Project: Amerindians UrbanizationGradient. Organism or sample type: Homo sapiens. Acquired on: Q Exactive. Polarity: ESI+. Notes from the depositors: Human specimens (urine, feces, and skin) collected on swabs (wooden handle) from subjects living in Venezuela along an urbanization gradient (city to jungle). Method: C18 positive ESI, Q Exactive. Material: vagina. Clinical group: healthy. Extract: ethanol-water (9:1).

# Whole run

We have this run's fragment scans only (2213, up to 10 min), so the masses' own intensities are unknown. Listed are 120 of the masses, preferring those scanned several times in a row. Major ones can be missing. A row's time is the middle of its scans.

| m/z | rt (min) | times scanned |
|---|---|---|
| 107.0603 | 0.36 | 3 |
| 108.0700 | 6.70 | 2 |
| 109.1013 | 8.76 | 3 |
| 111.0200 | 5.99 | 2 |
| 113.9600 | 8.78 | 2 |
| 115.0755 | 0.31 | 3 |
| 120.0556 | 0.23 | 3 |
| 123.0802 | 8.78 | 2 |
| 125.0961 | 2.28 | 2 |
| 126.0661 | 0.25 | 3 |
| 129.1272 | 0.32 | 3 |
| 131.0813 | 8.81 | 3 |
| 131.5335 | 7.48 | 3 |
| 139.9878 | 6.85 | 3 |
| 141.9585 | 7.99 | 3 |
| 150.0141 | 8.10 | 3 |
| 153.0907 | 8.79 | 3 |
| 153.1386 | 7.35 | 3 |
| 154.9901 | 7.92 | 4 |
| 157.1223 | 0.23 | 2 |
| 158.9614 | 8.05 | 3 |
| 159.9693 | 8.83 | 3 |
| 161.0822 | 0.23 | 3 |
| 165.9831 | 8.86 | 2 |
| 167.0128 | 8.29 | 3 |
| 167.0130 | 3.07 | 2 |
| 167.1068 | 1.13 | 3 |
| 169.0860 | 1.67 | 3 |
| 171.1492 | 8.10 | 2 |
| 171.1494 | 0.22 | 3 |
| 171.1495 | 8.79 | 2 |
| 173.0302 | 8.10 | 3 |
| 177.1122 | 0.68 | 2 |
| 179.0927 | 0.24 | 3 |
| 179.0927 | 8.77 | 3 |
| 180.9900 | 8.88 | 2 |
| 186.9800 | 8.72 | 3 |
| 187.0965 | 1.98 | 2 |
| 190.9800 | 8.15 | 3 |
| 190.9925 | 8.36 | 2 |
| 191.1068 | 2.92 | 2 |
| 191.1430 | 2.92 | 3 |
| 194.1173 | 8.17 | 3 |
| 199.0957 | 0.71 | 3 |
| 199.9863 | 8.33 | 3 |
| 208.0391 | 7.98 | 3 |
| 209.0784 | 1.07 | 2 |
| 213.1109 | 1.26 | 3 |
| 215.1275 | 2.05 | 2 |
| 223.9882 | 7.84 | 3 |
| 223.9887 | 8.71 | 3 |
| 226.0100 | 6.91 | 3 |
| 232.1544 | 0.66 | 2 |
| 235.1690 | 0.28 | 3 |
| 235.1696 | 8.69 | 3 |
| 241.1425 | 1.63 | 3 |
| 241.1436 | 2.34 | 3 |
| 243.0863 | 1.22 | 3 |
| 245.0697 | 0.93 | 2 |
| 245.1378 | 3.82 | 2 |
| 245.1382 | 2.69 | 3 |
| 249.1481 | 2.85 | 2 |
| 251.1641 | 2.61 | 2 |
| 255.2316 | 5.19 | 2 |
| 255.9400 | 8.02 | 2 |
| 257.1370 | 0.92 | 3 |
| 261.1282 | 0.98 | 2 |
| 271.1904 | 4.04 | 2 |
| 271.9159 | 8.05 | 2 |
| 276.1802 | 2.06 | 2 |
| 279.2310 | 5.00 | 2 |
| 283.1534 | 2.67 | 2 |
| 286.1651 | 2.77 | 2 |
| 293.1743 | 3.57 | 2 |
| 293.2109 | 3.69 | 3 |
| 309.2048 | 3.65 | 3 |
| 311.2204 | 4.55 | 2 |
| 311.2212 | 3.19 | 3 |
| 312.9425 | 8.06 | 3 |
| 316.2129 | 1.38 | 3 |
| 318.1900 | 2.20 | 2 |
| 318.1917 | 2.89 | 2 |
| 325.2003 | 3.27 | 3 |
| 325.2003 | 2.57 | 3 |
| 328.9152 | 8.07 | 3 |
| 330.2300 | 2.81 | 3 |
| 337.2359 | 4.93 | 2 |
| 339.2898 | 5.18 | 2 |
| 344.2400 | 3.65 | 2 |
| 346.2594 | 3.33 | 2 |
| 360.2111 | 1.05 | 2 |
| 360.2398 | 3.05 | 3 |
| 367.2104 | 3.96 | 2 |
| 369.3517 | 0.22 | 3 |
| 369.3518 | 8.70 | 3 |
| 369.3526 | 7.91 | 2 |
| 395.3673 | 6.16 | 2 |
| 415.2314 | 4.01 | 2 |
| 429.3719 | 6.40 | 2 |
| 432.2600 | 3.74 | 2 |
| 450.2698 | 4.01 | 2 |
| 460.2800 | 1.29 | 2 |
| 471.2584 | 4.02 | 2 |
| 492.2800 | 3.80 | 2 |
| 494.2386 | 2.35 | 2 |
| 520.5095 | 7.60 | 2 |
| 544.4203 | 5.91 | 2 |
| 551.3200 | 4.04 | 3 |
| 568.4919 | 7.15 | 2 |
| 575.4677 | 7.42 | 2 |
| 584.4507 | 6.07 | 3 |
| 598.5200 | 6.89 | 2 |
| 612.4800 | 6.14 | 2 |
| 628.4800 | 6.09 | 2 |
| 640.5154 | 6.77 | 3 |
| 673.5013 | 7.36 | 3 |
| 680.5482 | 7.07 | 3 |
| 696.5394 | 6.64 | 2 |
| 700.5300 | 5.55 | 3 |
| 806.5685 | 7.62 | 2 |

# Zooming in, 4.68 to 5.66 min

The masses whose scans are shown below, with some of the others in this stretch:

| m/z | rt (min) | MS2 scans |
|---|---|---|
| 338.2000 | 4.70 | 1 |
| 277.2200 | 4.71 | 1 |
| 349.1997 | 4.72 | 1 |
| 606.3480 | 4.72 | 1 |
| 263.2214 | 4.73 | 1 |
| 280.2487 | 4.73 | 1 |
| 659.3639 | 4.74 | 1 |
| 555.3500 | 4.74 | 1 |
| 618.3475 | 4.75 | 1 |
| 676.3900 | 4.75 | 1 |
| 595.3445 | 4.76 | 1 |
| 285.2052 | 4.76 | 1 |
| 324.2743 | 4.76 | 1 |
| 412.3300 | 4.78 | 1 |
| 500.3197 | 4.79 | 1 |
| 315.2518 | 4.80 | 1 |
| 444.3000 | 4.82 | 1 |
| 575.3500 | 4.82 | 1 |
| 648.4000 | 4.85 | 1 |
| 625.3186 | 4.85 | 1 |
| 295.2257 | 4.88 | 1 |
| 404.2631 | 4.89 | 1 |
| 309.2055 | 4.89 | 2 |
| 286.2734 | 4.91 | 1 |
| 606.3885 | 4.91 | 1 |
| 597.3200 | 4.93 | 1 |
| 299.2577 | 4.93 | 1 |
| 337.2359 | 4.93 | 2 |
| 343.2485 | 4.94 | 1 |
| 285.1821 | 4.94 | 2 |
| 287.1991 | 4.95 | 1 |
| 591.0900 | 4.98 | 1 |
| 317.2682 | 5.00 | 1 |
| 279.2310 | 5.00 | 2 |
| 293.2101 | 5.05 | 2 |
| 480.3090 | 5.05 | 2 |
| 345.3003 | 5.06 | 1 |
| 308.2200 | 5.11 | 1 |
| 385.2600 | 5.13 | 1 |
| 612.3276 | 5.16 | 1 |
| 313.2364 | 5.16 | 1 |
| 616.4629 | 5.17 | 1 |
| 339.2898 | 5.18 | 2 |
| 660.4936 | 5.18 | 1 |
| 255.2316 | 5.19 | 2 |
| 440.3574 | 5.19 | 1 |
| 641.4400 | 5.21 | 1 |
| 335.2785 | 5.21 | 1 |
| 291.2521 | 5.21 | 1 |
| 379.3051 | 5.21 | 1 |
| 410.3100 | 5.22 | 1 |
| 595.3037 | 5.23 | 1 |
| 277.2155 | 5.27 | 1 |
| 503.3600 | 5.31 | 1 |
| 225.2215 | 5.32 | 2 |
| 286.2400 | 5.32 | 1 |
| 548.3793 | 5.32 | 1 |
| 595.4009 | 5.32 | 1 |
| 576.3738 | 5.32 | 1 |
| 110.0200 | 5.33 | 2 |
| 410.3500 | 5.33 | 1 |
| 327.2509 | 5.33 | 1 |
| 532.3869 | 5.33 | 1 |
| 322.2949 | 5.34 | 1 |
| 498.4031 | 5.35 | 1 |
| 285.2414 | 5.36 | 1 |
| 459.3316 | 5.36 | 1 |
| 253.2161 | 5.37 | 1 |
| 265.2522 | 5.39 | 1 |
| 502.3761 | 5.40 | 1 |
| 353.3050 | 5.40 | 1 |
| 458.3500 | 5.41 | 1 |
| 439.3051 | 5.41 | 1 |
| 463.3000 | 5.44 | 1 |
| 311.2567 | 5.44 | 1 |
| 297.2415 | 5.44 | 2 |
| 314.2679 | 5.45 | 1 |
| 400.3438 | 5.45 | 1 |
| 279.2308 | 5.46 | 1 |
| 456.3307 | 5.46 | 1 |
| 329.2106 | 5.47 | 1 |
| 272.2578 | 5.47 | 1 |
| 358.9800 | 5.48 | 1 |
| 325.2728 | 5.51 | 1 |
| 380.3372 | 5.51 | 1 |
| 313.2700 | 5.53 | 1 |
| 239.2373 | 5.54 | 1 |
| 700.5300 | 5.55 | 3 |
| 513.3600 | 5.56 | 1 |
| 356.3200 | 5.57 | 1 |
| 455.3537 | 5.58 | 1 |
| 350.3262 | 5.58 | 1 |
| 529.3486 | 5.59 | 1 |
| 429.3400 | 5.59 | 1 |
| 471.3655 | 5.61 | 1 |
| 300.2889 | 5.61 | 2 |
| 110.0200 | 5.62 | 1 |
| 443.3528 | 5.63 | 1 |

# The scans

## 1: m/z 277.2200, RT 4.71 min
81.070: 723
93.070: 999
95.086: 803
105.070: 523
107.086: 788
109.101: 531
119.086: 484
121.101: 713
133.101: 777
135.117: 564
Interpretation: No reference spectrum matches. Formula candidates: C15H33O2S+, score 0.17.

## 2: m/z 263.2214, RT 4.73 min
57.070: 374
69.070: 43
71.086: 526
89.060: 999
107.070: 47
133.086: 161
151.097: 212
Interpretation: Likely 2-[2-(2-octoxyethoxy)ethoxy]ethanol, CCCCCCCCOCCOCCOCCO (C14H30O4, [M+H]+). Class: Organooxygen compounds.
Structure candidates for C14H30O4 [M+H]+, most likely first:
2-[2-(2-octoxyethoxy)ethoxy]ethanol, CCCCCCCCOCCOCCOCCO, p=0.71
2-[2-[2-(2-ethylhexoxy)ethoxy]ethoxy]ethanol, CCCCC(CC)COCCOCCOCCO, p=0.04
not listed, p=0.25
Peaks:
151.097 C6H15O4+ (loss of C8H16)
107.070 C4H11O3+ (loss of C10H20O)
71.086 C5H11+ (loss of C9H20O4)
69.070 C5H9+
57.070 C4H9+

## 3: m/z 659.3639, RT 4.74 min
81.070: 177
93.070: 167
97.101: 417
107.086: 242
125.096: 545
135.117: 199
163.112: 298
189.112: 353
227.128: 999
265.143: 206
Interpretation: Best ion formula, uncertain: C33H55O13+. This ion alone may not settle the call.
Peaks:
265.143 C15H21O4+
227.128 C12H19O4+
189.112 C9H17O4+
163.112 C11H15O+
135.117 C10H15+
107.086 C8H11+
97.101 C7H13+
93.070 C7H9+
81.070 C6H9+

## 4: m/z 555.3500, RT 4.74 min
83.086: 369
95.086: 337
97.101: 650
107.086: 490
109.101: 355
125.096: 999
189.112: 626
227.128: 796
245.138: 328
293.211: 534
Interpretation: Best ion formula, uncertain: C30H51O9+.
Peaks:
293.211 C18H29O3+
245.138 C12H21O5+
227.128 C12H19O4+
189.112 C9H17O4+
109.101 C8H13+
107.086 C8H11+
97.101 C7H13+
95.086 C7H11+
83.086 C6H11+

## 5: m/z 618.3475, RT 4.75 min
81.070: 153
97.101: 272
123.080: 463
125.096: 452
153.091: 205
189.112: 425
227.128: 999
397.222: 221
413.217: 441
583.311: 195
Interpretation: Best ion formula, uncertain: C30H52NO12+. This ion alone may not settle the call.
Peaks:
583.311 C30H47O11+ (loss of H2O + NH3)
413.217 C21H33O8+
397.222 C21H33O7+
227.128 C12H19O4+
189.112 C9H17O4+
153.091 C9H13O2+
97.101 C7H13+
81.070 C6H9+

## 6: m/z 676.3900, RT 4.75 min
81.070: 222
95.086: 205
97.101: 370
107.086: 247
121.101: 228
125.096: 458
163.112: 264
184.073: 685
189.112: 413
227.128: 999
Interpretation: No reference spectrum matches. No confident formula. Low-mass fragments fit 107.086 C8H11+, 97.101 C7H13+, 95.086 C7H11+, 81.070 C6H9+.

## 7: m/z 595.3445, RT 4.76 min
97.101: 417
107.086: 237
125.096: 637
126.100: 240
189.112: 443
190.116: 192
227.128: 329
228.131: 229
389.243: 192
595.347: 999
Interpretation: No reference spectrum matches. No confident formula. Low-mass fragments fit 107.086 C8H11+, 97.101 C7H13+.

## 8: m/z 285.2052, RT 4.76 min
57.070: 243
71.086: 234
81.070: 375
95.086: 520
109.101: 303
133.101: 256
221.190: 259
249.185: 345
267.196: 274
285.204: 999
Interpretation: Appears at about the same time as scan 2, and together they fit one molecule, C14H30O4, as [M+H]+ there and [M+Na]+ here. So this ion is probably C14H30NaO4+.
Peaks:
285.204 precursor
109.101 C8H13+
95.086 C7H11+
81.070 C6H9+
71.086 C5H11+
57.070 C4H9+

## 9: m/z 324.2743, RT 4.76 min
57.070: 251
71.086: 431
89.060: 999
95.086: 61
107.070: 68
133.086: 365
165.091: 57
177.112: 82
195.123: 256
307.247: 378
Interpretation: [M+NH4]+ of C16H34O5; best candidate, uncertain: CCCCCCCCOCCOCCOCCOCCO. Class: Organooxygen compounds.
Structure candidates for C16H34O5 [M+NH4]+, most likely first:
CCCCCCCCOCCOCCOCCOCCO, p=0.65
not listed, p=0.35
Peaks:
307.247 C16H35O5+ (loss of NH3)
195.123 C8H19O5+ (loss of C8H19N)
177.112 C8H17O4+
107.070 C4H11O3+
95.086 C7H11+
89.060 C4H9O2+
71.086 C5H11+
57.070 C4H9+

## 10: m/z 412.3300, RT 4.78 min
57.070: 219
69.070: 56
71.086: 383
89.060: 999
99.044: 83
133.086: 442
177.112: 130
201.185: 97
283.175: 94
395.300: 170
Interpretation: Best ion formula, uncertain: C20H46NO7+. A better scan would help confirm this.
Structure candidates for C20H42O7 [M+NH4]+, most likely first:
CCCCCCCCOCCOCCOCCOCCOCCOCCO, p=0.21
not listed, p=0.79
Peaks:
395.300 C20H43O7+ (loss of NH3)
283.175 C12H27O7+ (loss of C8H19N)
201.185 C12H25O2+
177.112 C8H17O4+
99.044 C5H7O2+
89.060 C4H9O2+
71.086 C5H11+
69.070 C5H9+
57.070 C4H9+

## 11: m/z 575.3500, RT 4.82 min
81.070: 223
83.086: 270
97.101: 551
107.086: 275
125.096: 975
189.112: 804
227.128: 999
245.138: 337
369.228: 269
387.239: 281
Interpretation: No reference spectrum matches. No confident formula. Low-mass fragments fit 107.086 C8H11+, 97.101 C7H13+, 83.086 C6H11+, 81.070 C6H9+.

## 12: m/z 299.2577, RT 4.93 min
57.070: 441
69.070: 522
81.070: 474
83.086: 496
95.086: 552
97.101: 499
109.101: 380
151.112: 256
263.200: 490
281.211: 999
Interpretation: Likely formula C18H34O3 ([M+H]+, ion C18H35O3+).
Peaks:
151.112 C10H15O+
109.101 C8H13+ (loss of C10H22O3)
97.101 C7H13+
95.086 C7H11+
83.086 C6H11+
81.070 C6H9+
69.070 C5H9+
57.070 C4H9+

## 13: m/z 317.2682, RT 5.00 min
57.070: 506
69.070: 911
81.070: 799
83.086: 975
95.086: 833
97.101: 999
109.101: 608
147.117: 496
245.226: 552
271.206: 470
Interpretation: Likely 9,10-Dihydroxystearic acid, CCCCCCCCC(O)C(O)CCCCCCCC(=O)O or a close isomer (C18H36O4, [M+H]+). Class: Fatty Acyls.
Peaks:
245.226 C18H29+
147.117 C11H15+
109.101 C8H13+
97.101 C7H13+
95.086 C7H11+
83.086 C6H11+
81.070 C6H9+
69.070 C5H9+
57.070 C4H9+

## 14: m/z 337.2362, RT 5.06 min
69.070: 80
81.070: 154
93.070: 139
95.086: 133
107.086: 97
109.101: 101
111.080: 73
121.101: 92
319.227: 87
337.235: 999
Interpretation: Likely formula C18H34O4 ([M+Na]+, ion C18H34NaO4+). A better scan would help confirm this.
Peaks:
337.235 precursor
319.227 C18H32NaO3+ (loss of H2O)
111.080 C7H11O+
109.101 C8H13+
107.086 C8H11+
95.086 C7H11+
93.070 C7H9+
81.070 C6H9+
69.070 C5H9+

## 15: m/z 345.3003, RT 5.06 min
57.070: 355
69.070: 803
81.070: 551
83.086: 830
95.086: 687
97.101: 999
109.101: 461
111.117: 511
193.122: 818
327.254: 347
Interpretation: Likely formula C20H40O4 ([M+H]+, ion C20H41O4+). Class: Fatty Acyls.
Peaks:
111.117 C8H15+
109.101 C8H13+
97.101 C7H13+
95.086 C7H11+
83.086 C6H11+
81.070 C6H9+
69.070 C5H9+
57.070 C4H9+

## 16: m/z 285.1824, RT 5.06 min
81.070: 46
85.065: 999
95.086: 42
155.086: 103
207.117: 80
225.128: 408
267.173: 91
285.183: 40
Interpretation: Best ion formula, uncertain: C19H25O2+.
Peaks:
285.183 precursor
267.173 C19H23O+ (loss of H2O)
225.128 C16H17O+ (loss of C3H8O)
207.117 C16H15+
155.086 C12H11+ (loss of C7H14O2)
95.086 C7H11+ (loss of C12H14O2)
85.065 C5H9O+
81.070 C6H9+

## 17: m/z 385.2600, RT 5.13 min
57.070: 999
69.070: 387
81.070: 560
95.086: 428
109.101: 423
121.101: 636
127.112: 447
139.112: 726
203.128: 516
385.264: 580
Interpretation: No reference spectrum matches. No confident formula. Low-mass fragments fit 109.101 C8H13+, 95.086 C7H11+, 81.070 C6H9+, 69.070 C5H9+, 57.070 C4H9+.

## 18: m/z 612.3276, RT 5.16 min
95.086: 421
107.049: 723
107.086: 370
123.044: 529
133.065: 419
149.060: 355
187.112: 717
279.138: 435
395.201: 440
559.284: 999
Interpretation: Best ion formula, uncertain: C38H46NO6+. A better scan would help confirm this.
Peaks:
559.284 C38H39O4+ (loss of 2 H2O + NH3)
395.201 C28H27O2+
279.138 C19H19O2+
187.112 C13H15O+
149.060 C9H9O2+
133.065 C9H9O+
123.044 C7H7O2+
107.086 C8H11+
107.049 C7H7O+
95.086 C7H11+

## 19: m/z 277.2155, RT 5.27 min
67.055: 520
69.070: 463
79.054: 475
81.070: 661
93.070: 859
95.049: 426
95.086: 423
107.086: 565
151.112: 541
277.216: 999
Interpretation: Ion formula C16H30NaO2+; adduct and structure open. This ion alone may not settle the call.
Peaks:
277.216 precursor
151.112 C10H15O+
107.086 C8H11+
95.086 C7H11+ (loss of C9H19NaO2)
95.049 C6H7O+
93.070 C7H9+
81.070 C6H9+ (loss of C10H21NaO2)
79.054 C6H7+
69.070 C5H9+
67.055 C5H7+

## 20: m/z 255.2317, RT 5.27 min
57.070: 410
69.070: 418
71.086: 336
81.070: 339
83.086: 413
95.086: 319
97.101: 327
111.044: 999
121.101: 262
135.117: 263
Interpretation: Ion formula C16H31O2+; adduct and structure open. Class: Fatty Acyls.
Peaks:
135.117 C10H15+
97.101 C7H13+ (loss of C9H18O2)
95.086 C7H11+ (loss of C9H20O2)
83.086 C6H11+ (loss of C10H20O2)
81.070 C6H9+ (loss of C10H22O2)
71.086 C5H11+ (loss of C11H20O2)
69.070 C5H9+ (loss of C11H22O2)
57.070 C4H9+ (loss of C12H22O2)

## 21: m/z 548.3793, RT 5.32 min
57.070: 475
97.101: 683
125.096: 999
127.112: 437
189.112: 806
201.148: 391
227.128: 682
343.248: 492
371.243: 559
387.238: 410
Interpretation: Best ion formula, uncertain: C28H54NO9+.
Peaks:
387.238 C20H35O7+ (loss of C8H19NO2)
371.243 C20H35O6+ (loss of C8H19NO3)
343.248 C19H35O5+
227.128 C12H19O4+
201.148 C11H21O3+
189.112 C9H17O4+
127.112 C8H15O+
97.101 C7H13+
57.070 C4H9+

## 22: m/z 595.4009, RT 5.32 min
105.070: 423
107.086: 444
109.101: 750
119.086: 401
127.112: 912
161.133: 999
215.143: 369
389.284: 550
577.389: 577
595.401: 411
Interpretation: Best ion formula, uncertain: C37H55O6+. A better scan would help confirm this.
Peaks:
595.401 precursor
577.389 C37H53O5+ (loss of H2O)
389.284 C28H37O+
215.143 C15H19O+
161.133 C12H17+
127.112 C8H15O+
119.086 C9H11+
109.101 C8H13+
107.086 C8H11+
105.070 C8H9+

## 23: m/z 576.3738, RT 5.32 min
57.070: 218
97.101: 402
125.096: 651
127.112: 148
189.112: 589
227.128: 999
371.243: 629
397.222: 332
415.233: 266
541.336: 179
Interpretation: Best ion formula, uncertain: C29H54NO10+.
Peaks:
541.336 C29H49O9+ (loss of H2O + NH3)
415.233 C21H35O8+ (loss of C8H19NO2)
371.243 C20H35O6+
227.128 C12H19O4+
189.112 C9H17O4+
127.112 C8H15O+
97.101 C7H13+
57.070 C4H9+

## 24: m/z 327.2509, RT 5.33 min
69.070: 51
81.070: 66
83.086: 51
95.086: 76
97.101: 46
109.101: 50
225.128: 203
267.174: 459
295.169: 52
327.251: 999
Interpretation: Best ion formula, uncertain: C19H35O4+. A better scan would help confirm this.

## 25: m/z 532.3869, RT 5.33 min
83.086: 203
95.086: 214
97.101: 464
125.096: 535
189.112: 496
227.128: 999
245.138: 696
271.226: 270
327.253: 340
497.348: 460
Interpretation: Best ion formula, uncertain: C28H54NO8+.
Peaks:
497.348 C28H49O7+ (loss of H2O + NH3)
327.253 C19H35O4+
271.226 C16H31O3+
245.138 C12H21O5+
227.128 C12H19O4+
189.112 C9H17O4+
97.101 C7H13+
95.086 C7H11+
83.086 C6H11+

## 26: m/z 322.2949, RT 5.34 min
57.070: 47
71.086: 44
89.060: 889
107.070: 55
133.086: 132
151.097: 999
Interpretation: Likely 2-[2-(2-undecoxyethoxy)ethoxy]ethanol, CCCCCCCCCCCOCCOCCOCCO or a close isomer (C17H36O4, [M+NH4]+). Class: Organooxygen compounds.
Peaks:
151.097 C6H15O4+ (loss of C11H25N)
107.070 C4H11O3+
71.086 C5H11+
57.070 C4H9+

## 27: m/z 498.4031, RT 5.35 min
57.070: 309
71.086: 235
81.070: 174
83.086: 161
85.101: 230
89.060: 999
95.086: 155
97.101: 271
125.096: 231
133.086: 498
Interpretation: Likely formula C25H52O8 ([M+NH4]+, ion C25H56NO8+). Class: Organooxygen compounds. A better scan would help confirm this.
Structure candidates for C25H52O8 [M+NH4]+, most likely first:
CCCCCCCCCCCOCCOCCOCCOCCOCCOCCOCCO, p=0.38
not listed, p=0.62
Peaks:
97.101 C7H13+
95.086 C7H11+
89.060 C4H9O2+
85.101 C6H13+
83.086 C6H11+
81.070 C6H9+
71.086 C5H11+
57.070 C4H9+

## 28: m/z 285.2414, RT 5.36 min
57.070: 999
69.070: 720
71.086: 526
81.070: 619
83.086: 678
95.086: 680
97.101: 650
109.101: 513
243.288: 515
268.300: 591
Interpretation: Ion formula C17H33O3+; adduct and structure open.
Peaks:
109.101 C8H13+ (loss of C9H20O3)
97.101 C7H13+ (loss of C10H20O3)
95.086 C7H11+ (loss of C10H22O3)
83.086 C6H11+
81.070 C6H9+
71.086 C5H11+
69.070 C5H9+
57.070 C4H9+

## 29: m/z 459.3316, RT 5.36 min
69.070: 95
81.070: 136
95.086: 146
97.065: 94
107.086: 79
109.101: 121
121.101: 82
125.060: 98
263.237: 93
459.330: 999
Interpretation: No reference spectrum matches. Formula candidates: C25H47O7+, score 0.56. Top candidate: [M+H]+ of C25H46O7. Assuming C25H47O7+: assigned product ions: 263.237 C18H31O+, 125.060 C7H9O2+, 109.101 C8H13+, 107.086 C8H11+, 97.065 C6H9O+, 95.086 C7H11+, 81.070 C6H9+, 69.070 C5H9+.

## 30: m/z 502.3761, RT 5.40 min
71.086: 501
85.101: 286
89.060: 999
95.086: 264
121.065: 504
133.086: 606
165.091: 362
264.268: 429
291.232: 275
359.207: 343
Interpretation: Ion formula C27H52NO7+; adduct and structure open.
Peaks:
359.207 C18H31O7+ (loss of C9H21N)
264.268 C18H34N+
165.091 C10H13O2+
121.065 C8H9O+
95.086 C7H11+
85.101 C6H13+
71.086 C5H11+

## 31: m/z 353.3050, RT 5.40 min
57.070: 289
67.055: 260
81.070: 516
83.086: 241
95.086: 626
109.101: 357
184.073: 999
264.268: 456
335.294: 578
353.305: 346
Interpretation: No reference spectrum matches. No confident formula. Neutral losses: H2O to 335.294. Low-mass fragments fit 109.101 C8H13+, 95.086 C7H11+, 83.086 C6H11+, 81.070 C6H9+, 67.055 C5H7+, 57.070 C4H9+.

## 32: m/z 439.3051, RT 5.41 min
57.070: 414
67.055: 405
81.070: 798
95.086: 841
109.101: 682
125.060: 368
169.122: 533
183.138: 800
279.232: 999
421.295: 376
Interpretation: The ion is best explained as C25H43O6+.
Peaks:
421.295 C25H41O5+ (loss of H2O)
279.232 C18H31O2+ (loss of C7H12O4)
183.138 C11H19O2+
169.122 C10H17O2+
125.060 C7H9O2+
109.101 C8H13+
95.086 C7H11+
81.070 C6H9+
67.055 C5H7+
57.070 C4H9+

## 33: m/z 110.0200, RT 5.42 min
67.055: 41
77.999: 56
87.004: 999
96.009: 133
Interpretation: Reads as inorganic or metal-containing ion. A better scan would help confirm this.

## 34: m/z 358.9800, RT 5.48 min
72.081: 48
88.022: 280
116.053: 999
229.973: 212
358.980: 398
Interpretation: Likely aluminium adduct ion: AlC15H8O7S+.

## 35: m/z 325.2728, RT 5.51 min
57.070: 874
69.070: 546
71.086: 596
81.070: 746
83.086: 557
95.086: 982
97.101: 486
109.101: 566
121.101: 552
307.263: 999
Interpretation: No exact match. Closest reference: FA 16:1 ([M+H]+ 255.2319), shifted by +70.0419 (+C4H6O). Formula C20H36O3, [M+H]+. The link is tentative.
Peaks:
307.263 C20H35O2+ (loss of H2O)
109.101 C8H13+
97.101 C7H13+
95.086 C7H11+
83.086 C6H11+
81.070 C6H9+
71.086 C5H11+
69.070 C5H9+
57.070 C4H9+

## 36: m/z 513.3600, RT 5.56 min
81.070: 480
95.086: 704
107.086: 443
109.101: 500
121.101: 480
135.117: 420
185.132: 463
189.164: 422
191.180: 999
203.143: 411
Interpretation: Formula only (level 4): ion C32H49O5+; adduct uncertain.
Peaks:
203.143 C14H19O+
191.180 C14H23+
189.164 C14H21+
185.132 C14H17+
135.117 C10H15+
109.101 C8H13+
107.086 C8H11+
95.086 C7H11+
81.070 C6H9+

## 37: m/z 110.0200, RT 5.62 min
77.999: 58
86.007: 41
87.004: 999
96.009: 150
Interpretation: Reads as inorganic or metal-containing ion. A better scan would help confirm this.

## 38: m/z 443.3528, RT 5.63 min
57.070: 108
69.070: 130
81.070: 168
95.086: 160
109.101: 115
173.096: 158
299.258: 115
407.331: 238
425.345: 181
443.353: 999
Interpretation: Level 3: related to the [M+H-H2O]+ ion of cholestan-6-oxo-3,5-diol (LMST01010126), CC(C)CCCC(C)C1CCC2C3CC(=O)C4(O)CC(O)CCC4(C)C3CCC12C, with +C2H2O (+42.0106 Da). Ion formula C29H47O3+. The scaffold is a hypothesis.
Peaks:
443.353 precursor
425.345 C29H45O2+ (loss of H2O)
407.331 C29H43O+ (loss of 2 H2O)
173.096 C12H13O+
109.101 C8H13+
95.086 C7H11+
81.070 C6H9+
69.070 C5H9+
57.070 C4H9+

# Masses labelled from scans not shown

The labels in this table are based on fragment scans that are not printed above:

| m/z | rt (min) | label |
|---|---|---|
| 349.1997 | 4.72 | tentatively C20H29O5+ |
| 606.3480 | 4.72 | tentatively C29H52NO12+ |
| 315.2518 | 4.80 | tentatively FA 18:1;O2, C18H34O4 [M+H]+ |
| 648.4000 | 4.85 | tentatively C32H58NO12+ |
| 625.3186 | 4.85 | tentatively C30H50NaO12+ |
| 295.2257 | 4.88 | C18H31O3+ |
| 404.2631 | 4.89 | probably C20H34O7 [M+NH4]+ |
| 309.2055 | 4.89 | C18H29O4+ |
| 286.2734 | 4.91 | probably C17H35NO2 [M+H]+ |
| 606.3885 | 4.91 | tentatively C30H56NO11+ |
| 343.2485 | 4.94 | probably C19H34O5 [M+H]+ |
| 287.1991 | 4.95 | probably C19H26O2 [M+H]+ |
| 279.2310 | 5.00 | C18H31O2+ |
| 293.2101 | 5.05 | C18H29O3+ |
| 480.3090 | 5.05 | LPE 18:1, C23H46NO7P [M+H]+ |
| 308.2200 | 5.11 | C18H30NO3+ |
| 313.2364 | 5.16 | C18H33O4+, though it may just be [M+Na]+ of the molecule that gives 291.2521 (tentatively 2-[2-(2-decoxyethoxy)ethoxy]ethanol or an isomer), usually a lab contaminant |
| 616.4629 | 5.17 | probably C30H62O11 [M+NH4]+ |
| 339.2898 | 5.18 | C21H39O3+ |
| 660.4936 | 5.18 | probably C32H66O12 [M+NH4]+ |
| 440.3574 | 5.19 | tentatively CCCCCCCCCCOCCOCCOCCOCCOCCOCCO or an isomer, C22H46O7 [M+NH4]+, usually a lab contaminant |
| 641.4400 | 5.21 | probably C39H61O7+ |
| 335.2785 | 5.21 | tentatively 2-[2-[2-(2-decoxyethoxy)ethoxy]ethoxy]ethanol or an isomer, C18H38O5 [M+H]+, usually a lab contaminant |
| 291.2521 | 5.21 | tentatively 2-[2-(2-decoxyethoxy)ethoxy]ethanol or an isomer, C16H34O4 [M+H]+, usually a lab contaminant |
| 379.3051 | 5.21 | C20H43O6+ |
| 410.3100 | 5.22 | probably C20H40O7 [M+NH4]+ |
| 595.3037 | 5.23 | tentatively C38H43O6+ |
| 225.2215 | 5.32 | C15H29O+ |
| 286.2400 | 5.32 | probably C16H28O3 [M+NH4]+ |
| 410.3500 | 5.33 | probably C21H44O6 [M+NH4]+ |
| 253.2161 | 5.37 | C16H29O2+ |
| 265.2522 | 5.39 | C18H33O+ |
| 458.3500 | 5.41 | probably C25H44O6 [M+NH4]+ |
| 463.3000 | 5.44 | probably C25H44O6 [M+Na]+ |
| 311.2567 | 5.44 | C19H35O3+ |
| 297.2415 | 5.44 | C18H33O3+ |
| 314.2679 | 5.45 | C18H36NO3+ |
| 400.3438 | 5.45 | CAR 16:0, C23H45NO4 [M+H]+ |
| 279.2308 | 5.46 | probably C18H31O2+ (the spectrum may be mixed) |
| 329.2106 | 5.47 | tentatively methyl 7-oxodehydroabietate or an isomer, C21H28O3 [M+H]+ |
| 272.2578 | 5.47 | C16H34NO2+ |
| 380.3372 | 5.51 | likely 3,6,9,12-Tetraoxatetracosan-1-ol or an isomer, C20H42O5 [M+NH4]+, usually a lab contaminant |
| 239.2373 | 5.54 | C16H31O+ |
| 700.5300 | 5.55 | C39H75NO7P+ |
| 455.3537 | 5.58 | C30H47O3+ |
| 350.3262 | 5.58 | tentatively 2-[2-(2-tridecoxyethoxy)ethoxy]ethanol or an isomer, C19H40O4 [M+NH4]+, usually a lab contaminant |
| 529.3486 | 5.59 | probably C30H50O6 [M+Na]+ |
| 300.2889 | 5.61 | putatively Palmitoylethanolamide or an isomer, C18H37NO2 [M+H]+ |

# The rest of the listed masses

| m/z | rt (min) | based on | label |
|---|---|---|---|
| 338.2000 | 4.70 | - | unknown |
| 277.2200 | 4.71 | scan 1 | unknown |
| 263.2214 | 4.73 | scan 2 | likely 2-[2-(2-octoxyethoxy)ethoxy]ethanol, C14H30O4 [M+H]+, usually a lab contaminant |
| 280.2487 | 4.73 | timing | probably [M+NH4]+ of the molecule that gives 263.2214 (likely 2-[2-(2-octoxyethoxy)ethoxy]ethanol), usually a lab contaminant |
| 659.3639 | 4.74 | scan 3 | tentatively C33H55O13+ |
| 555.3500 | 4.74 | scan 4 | tentatively C30H51O9+ |
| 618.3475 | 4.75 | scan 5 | tentatively C30H52NO12+ |
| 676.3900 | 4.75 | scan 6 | unknown |
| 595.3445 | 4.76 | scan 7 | unknown |
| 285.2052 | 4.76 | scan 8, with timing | probably [M+Na]+ of the molecule that gives 263.2214 (likely 2-[2-(2-octoxyethoxy)ethoxy]ethanol), usually a lab contaminant |
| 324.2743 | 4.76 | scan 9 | tentatively CCCCCCCCOCCOCCOCCOCCO, C16H34O5 [M+NH4]+, usually a lab contaminant |
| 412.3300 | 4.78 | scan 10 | tentatively C20H46NO7+ |
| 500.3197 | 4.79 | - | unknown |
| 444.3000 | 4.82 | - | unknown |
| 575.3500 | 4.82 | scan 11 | unknown |
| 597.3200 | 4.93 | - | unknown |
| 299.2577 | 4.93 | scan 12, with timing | probably [M+H-H2O]+ of the molecule that gives 317.2682 (likely 9,10-Dihydroxystearic acid or an isomer) |
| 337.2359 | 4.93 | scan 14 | probably C18H34O4 [M+Na]+ |
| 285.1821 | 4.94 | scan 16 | tentatively C19H25O2+ |
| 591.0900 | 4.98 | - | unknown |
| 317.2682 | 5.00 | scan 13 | likely 9,10-Dihydroxystearic acid or an isomer, C18H36O4 [M+H]+ |
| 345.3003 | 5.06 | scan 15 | probably C20H40O4 [M+H]+ |
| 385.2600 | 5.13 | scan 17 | unknown |
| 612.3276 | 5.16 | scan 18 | tentatively C38H46NO6+ |
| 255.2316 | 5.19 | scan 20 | C16H31O2+ |
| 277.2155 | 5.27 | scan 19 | probably C16H30NaO2+ |
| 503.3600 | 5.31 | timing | probably [M+Na]+ of the molecule that gives 498.4031 (C25H52O8) |
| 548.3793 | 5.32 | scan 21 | tentatively C28H54NO9+ |
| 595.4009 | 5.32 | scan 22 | tentatively C37H55O6+ |
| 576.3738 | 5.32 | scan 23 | tentatively C29H54NO10+ |
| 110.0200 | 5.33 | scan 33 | probably an inorganic or metal-containing ion |
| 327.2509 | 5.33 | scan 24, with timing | tentatively C19H35O4+, though it may just be [M+Na]+ of the molecule that gives 322.2949 (likely 2-[2-(2-undecoxyethoxy)ethoxy]ethanol or an isomer), usually a lab contaminant |
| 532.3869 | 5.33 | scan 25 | tentatively C28H54NO8+ |
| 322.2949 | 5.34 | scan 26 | likely 2-[2-(2-undecoxyethoxy)ethoxy]ethanol or an isomer, C17H36O4 [M+NH4]+, usually a lab contaminant |
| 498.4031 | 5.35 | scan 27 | probably C25H52O8 [M+NH4]+ |
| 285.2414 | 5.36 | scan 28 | C17H33O3+ |
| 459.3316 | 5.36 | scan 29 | unknown |
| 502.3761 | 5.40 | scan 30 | C27H52NO7+ |
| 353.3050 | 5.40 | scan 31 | unknown |
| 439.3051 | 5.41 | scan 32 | C25H43O6+ |
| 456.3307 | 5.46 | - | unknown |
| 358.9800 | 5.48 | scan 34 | probably an aluminium adduct ion |
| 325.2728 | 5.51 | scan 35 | probably C20H36O3 [M+H]+ |
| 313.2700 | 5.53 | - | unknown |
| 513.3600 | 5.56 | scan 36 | C32H49O5+ |
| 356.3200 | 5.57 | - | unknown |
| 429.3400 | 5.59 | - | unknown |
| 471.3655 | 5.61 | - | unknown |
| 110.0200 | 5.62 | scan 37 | probably an inorganic or metal-containing ion |
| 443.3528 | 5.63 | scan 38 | C29H47O3+ |

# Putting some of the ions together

- At 4.73 min, 3 masses probably come from one molecule, likely 2-[2-(2-octoxyethoxy)ethoxy]ethanol (C14H30O4), usually a lab contaminant: 263.2214 [M+H]+, 285.2052 [M+Na]+ and 280.2487 [M+NH4]+.
- At 5.00 min, 2 masses probably come from one molecule, likely 9,10-Dihydroxystearic acid or an isomer (C18H36O4): 317.2682 [M+H]+ and 299.2577 [M+H-H2O]+.
- At 5.35 min, 2 masses probably come from one molecule, C25H52O8: 498.4031 [M+NH4]+ and 503.3600 [M+Na]+.